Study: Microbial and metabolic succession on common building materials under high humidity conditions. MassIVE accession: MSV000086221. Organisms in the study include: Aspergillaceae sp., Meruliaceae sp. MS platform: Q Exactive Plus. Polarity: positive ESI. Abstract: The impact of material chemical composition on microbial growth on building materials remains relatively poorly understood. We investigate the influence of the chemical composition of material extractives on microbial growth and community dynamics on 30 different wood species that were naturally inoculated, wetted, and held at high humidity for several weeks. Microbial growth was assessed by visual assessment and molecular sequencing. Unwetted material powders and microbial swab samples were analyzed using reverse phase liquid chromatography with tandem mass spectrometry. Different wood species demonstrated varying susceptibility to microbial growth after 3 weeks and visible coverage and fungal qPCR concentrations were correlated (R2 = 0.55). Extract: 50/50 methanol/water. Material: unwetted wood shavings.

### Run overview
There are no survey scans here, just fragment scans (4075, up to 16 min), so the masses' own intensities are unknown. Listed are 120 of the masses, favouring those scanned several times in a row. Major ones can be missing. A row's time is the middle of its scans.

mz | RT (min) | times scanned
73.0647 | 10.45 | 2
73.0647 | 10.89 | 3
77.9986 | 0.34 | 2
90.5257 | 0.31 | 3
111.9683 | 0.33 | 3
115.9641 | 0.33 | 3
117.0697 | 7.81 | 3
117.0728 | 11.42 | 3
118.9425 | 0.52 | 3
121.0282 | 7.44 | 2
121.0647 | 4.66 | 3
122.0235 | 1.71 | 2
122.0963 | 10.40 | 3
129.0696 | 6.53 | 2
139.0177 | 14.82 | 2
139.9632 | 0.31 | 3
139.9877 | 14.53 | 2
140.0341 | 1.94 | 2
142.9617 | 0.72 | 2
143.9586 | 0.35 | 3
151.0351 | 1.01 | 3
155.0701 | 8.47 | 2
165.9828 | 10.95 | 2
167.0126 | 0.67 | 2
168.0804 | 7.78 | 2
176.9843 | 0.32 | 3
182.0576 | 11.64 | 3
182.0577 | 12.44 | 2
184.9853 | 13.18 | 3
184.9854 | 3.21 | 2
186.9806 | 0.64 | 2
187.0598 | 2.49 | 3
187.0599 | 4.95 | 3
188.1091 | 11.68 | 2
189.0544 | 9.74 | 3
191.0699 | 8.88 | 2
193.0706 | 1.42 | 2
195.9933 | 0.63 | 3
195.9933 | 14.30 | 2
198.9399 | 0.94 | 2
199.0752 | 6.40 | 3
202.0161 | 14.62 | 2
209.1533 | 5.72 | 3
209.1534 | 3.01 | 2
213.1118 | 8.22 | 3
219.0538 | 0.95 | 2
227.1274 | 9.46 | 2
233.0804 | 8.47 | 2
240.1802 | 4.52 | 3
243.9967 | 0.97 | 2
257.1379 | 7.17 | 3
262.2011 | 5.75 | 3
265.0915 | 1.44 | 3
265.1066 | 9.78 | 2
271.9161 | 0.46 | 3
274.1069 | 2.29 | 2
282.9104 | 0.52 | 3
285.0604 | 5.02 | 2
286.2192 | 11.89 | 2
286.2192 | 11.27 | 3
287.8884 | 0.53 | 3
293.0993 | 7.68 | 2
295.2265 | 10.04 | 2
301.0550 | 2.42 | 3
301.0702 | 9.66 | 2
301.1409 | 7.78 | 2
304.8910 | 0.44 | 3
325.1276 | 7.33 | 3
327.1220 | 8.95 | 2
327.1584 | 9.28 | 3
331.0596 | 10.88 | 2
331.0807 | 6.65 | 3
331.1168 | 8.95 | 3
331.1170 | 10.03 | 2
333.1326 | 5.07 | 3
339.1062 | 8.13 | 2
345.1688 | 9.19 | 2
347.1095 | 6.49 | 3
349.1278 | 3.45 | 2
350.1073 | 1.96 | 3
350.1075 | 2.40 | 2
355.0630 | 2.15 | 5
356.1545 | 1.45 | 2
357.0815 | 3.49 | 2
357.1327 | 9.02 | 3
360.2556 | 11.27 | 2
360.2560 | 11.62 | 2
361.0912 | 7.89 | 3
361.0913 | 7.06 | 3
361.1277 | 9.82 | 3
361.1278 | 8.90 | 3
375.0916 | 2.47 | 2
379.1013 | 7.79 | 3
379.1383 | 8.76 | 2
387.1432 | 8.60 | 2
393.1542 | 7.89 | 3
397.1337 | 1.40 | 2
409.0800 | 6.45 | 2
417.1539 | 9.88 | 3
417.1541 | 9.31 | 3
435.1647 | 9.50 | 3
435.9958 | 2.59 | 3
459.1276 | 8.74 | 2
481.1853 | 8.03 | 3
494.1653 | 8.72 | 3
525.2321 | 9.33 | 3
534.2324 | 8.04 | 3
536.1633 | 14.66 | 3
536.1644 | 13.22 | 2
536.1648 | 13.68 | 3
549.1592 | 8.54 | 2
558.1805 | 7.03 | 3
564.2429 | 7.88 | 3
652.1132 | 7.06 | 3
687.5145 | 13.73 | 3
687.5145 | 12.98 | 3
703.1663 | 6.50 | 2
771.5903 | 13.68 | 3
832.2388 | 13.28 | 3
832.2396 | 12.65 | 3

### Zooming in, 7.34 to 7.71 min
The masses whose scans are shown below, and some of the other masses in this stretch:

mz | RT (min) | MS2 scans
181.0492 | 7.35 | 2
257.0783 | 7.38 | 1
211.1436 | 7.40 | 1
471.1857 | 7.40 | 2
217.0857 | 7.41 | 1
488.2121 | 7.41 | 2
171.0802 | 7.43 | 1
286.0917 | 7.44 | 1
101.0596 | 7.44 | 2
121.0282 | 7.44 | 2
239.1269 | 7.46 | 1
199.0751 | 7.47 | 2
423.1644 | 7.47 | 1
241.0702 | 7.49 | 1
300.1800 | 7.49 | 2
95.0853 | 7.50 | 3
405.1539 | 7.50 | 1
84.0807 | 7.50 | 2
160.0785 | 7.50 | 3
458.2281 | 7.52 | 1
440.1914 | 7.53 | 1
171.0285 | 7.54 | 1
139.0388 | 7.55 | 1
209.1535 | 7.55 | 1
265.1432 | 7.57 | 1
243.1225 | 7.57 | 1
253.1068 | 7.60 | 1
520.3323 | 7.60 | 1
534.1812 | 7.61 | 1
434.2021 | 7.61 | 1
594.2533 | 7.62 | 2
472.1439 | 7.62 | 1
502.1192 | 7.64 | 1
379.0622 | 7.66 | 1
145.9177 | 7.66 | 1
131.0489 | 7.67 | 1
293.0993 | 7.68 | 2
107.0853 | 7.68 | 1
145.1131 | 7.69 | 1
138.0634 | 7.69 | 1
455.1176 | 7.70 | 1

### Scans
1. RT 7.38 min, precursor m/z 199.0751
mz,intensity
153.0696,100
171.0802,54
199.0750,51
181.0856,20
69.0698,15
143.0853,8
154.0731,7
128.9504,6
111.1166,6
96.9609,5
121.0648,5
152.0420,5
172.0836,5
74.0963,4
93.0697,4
Ion C13H11O2+, likely [M+H]+ of C13H10O2; structure open.
Peak assignments: 143.0853 C11H11+; 153.0696 C12H9+; 171.0802 C12H11O+; 199.0750 precursor

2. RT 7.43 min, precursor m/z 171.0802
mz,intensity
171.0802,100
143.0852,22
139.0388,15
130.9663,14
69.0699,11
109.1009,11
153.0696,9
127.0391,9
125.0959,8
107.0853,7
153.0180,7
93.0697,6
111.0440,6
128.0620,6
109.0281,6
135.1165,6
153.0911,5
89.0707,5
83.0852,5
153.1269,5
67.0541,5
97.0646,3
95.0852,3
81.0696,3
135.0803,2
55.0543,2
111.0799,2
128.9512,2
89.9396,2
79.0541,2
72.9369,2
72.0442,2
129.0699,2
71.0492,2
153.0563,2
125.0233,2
Ion formula C12H11O+; adduct and structure open.

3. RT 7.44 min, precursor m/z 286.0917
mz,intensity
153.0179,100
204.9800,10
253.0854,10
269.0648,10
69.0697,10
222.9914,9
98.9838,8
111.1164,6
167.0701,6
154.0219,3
Best ion formula, uncertain: C12H16NO7+.
Peak assignments: 69.0697 C5H9+; 153.0179 C7H5O4+; 167.0701 C9H11O3+; 269.0648 C12H13O7+

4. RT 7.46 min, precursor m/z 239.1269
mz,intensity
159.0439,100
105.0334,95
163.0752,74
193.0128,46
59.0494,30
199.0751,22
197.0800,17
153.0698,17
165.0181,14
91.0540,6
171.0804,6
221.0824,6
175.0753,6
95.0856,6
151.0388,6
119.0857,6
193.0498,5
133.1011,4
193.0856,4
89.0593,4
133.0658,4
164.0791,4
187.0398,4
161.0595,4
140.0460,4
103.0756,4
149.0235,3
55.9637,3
Best ion formula, uncertain: C13H19O4+.
Peak assignments: 59.0494 C3H7O+; 89.0593 C4H9O2+; 91.0540 C7H7+; 95.0856 C7H11+; 105.0334 C7H5O+; 119.0857 C9H11+; 133.1011 C10H13+; 151.0388 C8H7O3+; 153.0698 C12H9+; 159.0439 C10H7O2+; 163.0752 C10H11O2+; 171.0804 C12H11O+; 175.0753 C11H11O2+; 193.0856 C11H13O3+; 197.0800 C10H13O4+

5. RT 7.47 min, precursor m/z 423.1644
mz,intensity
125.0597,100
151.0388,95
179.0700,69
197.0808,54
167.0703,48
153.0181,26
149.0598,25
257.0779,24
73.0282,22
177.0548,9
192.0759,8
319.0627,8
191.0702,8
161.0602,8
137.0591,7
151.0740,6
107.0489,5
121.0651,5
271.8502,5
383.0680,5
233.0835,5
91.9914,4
Ion formula C21H27O9+; adduct and structure open.
Peak assignments: 73.0282 C3H5O2+; 107.0489 C7H7O+; 121.0651 C8H9O+; 125.0597 C7H9O2+; 137.0591 C8H9O2+; 149.0598 C9H9O2+; 151.0388 C8H7O3+; 153.0181 C7H5O4+; 161.0602 C10H9O2+; 167.0703 C9H11O3+; 177.0548 C10H9O3+; 179.0700 C10H11O3+; 191.0702 C11H11O3+; 197.0808 C10H13O4+

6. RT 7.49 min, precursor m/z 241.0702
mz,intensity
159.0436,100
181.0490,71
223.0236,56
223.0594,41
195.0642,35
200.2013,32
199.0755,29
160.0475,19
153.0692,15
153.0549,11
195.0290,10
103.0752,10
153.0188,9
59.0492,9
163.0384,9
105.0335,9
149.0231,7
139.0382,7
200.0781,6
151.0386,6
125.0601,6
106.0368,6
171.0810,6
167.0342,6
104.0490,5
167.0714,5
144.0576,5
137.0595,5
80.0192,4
Ion formula C11H13O6+; adduct and structure open.
Peak assignments: 59.0492 C3H7O+; 105.0335 C7H5O+; 125.0601 C7H9O2+; 137.0595 C8H9O2+; 139.0382 C7H7O3+; 149.0231 C8H5O3+; 151.0386 C8H7O3+; 153.0188 C7H5O4+; 153.0549 C8H9O3+; 159.0436 C10H7O2+; 163.0384 C9H7O3+; 167.0342 C8H7O4+; 181.0490 C9H9O4+; 195.0290 C9H7O5+; 195.0642 C10H11O4+; 223.0594 C11H11O5+

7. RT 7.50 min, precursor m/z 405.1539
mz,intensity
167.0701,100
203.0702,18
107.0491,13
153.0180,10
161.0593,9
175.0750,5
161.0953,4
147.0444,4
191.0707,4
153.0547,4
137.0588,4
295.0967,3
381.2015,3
Ion formula C21H25O8+; adduct and structure open.
Peak assignments: 107.0491 C7H7O+; 153.0180 C7H5O4+; 161.0593 C10H9O2+; 161.0953 C11H13O+; 167.0701 C9H11O3+; 175.0750 C11H11O2+; 203.0702 C12H11O3+

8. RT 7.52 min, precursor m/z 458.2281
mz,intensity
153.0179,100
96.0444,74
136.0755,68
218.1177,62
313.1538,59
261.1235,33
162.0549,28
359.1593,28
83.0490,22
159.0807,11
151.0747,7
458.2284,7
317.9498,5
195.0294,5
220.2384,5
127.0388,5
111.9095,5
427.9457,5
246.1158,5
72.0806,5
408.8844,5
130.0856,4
Best ion formula, uncertain: C24H32N3O6+.
Peak assignments: 72.0806 C4H10N+; 83.0490 C5H7O+; 96.0444 C5H6NO+; 127.0388 C6H7O3+; 130.0856 C6H12NO2+; 136.0755 C8H10NO+; 151.0747 C9H11O2+; 153.0179 C7H5O4+; 159.0807 C11H11O+; 162.0549 C9H8NO2+; 195.0294 C9H7O5+; 218.1177 C13H16NO2+; 261.1235 C14H17N2O3+; 313.1538 C18H21N2O3+; 359.1593 C19H23N2O5+; 458.2284 precursor

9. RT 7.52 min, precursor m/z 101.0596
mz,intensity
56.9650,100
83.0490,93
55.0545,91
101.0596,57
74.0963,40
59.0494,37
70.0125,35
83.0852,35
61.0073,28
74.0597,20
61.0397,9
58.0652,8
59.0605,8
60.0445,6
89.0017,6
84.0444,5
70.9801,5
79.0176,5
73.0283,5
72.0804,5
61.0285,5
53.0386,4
Ion C5H9O2+, likely [M+H]+ of C5H8O2; structure open.

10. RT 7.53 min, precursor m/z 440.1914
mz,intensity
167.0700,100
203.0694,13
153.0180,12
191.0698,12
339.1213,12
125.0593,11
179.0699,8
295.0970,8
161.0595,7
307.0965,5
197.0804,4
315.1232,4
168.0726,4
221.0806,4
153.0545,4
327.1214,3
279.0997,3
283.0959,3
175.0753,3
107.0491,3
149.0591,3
Ion C21H30NO9+, likely [M+NH4]+ of C21H26O9; structure open.
Peak assignments: 125.0593 C7H9O2+; 153.0180 C7H5O4+; 161.0595 C10H9O2+; 167.0700 C9H11O3+; 179.0699 C10H11O3+; 191.0698 C11H11O3+; 197.0804 C10H13O4+; 203.0694 C12H11O3+; 221.0806 C12H13O4+; 295.0970 C18H15O4+; 307.0965 C19H15O4+; 315.1232 C18H19O5+; 339.1213 C20H19O5+

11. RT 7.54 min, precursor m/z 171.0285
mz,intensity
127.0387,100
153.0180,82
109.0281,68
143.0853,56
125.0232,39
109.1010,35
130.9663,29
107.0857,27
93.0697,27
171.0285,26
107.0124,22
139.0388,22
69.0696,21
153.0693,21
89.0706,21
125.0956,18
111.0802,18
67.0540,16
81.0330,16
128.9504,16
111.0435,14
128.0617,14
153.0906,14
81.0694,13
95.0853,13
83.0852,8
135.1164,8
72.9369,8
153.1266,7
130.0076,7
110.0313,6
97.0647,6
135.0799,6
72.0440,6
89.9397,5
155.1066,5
Tentatively Gallic acid, O=C(O)c1cc(O)c(O)c(O)c1 or a related isomer (C7H6O5, [M+H]+).

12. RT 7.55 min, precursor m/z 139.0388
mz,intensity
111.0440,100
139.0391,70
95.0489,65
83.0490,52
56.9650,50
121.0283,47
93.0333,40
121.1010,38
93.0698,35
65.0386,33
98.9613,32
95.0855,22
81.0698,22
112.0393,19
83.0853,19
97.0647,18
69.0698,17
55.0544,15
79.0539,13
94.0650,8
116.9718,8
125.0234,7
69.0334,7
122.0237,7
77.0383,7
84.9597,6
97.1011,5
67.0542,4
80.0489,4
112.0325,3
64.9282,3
Ion formula C7H7O3+; adduct and structure open.
Peak assignments: 55.0544 C4H7+; 65.0386 C5H5+; 69.0334 C4H5O+; 77.0383 C6H5+; 83.0490 C5H7O+; 93.0333 C6H5O+; 95.0489 C6H7O+; 111.0440 C6H7O2+; 121.0283 C7H5O2+; 125.0234 C6H5O3+; 139.0391 precursor

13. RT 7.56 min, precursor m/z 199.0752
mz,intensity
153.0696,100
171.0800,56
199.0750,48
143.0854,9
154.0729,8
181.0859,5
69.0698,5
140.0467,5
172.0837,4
Ion formula C13H11O2+; adduct and structure open.
Peak assignments: 143.0854 C11H11+; 153.0696 C12H9+; 171.0800 C12H11O+; 199.0750 precursor

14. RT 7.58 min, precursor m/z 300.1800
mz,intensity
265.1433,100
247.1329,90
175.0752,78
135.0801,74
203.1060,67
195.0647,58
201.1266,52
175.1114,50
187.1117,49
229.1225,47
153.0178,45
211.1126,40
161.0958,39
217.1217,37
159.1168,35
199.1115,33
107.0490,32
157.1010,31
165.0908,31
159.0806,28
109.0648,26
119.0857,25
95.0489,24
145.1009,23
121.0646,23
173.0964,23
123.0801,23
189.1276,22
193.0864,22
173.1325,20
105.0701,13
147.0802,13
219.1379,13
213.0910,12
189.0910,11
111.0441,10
Ion C15H26NO5+, likely [M+NH4]+ of C15H22O5; structure open.
Peak assignments: 95.0489 C6H7O+; 105.0701 C8H9+; 107.0490 C7H7O+; 109.0648 C7H9O+; 111.0441 C6H7O2+; 119.0857 C9H11+; 121.0646 C8H9O+; 123.0801 C8H11O+; 135.0801 C9H11O+; 145.1009 C11H13+; 147.0802 C10H11O+; 153.0178 C7H5O4+; 157.1010 C12H13+; 159.0806 C11H11O+; 159.1168 C12H15+; 161.0958 C11H13O+; 165.0908 C10H13O2+; 173.0964 C12H13O+; 173.1325 C13H17+; 175.1114 C12H15O+; 187.1117 C13H15O+; 189.0910 C12H13O2+; 189.1276 C13H17O+; 199.1115 C14H15O+; 201.1266 C14H17O+; 203.1060 C13H15O2+; 217.1217 C14H17O2+; 219.1379 C14H19O2+; 229.1225 C15H17O2+; 247.1329 C15H19O3+; 265.1433 C15H21O4+

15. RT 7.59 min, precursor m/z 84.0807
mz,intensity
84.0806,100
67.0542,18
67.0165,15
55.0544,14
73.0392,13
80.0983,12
Ion formula C5H10N+; adduct and structure open.

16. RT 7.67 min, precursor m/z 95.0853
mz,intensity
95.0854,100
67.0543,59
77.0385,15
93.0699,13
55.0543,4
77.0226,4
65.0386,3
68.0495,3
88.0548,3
Ion formula C7H11+; adduct and structure open.
Peak assignments: 55.0543 C4H7+; 65.0386 C5H5+; 67.0543 C5H7+; 95.0854 precursor

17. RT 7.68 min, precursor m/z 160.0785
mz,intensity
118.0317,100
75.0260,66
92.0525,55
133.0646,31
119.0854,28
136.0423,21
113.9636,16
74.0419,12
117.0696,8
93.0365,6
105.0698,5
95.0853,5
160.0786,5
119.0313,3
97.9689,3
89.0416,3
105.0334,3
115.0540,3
Best ion formula, uncertain: C7H14NOS+.
Peak assignments: 75.0260 C3H7S+; 92.0525 C3H10NS+; 93.0365 C3H9OS+; 95.0853 C7H11+; 118.0317 C4H8NOS+; 160.0786 precursor

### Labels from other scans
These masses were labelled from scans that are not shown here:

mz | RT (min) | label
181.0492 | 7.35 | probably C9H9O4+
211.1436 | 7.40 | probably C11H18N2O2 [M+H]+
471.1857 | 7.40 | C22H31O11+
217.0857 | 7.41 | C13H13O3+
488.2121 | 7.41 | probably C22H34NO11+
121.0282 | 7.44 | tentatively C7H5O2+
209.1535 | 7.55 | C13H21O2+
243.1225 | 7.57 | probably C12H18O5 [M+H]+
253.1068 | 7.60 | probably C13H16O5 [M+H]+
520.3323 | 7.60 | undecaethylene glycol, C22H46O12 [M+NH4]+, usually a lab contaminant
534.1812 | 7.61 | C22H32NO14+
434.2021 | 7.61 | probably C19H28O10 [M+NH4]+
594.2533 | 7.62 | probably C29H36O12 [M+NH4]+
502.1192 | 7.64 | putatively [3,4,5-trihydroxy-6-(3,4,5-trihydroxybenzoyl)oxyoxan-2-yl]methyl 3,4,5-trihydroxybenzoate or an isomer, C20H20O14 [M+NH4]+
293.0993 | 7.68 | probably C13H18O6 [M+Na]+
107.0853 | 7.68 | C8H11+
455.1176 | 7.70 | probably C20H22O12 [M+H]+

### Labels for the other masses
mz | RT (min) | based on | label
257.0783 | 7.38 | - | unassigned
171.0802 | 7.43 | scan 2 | probably C12H11O+
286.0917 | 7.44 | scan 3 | tentatively C12H16NO7+
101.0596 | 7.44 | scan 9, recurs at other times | probably C5H8O2 [M+H]+ (perhaps background, or a peak's tail)
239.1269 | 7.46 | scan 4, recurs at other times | tentatively C13H19O4+ (perhaps background, or a peak's tail)
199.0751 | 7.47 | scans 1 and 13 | probably C13H10O2 [M+H]+
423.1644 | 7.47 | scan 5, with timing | probably [M+H]+ of the molecule that gives 440.1914 (C21H26O9)
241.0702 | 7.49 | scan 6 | C11H13O6+
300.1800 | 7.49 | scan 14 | probably C15H22O5 [M+NH4]+
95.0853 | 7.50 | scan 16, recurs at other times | C7H11+ (perhaps background, or a peak's tail)
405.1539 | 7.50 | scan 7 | C21H25O8+
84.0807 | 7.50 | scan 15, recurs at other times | probably C5H10N+ (perhaps background, or a peak's tail)
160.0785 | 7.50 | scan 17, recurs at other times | tentatively C7H14NOS+ (perhaps background, or a peak's tail)
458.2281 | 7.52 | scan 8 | tentatively C24H32N3O6+
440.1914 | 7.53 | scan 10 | probably C21H26O9 [M+NH4]+
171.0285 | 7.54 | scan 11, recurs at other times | tentatively Gallic acid or an isomer, C7H6O5 [M+H]+ (perhaps background, or a peak's tail)
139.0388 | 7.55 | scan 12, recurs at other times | C7H7O3+ (perhaps background, or a peak's tail)
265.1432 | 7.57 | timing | probably [M+H-H2O]+ of the molecule that gives 300.1800 (C15H22O5)
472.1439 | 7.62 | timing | probably [M+NH4]+ of the molecule that gives 455.1176 (C20H22O12)
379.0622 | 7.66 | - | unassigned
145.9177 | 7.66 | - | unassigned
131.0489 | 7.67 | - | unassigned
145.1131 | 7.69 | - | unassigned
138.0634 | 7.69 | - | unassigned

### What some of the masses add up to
- At 7.49 min, 2 masses probably come from one molecule, C15H22O5: 300.1800 [M+NH4]+ and 265.1432 [M+H-H2O]+.
- At 7.53 min, 2 masses probably come from one molecule, C21H26O9: 440.1914 [M+NH4]+ and 423.1644 [M+H]+.
- At 7.70 min, 2 masses probably come from one molecule, C20H22O12: 455.1176 [M+H]+ and 472.1439 [M+NH4]+.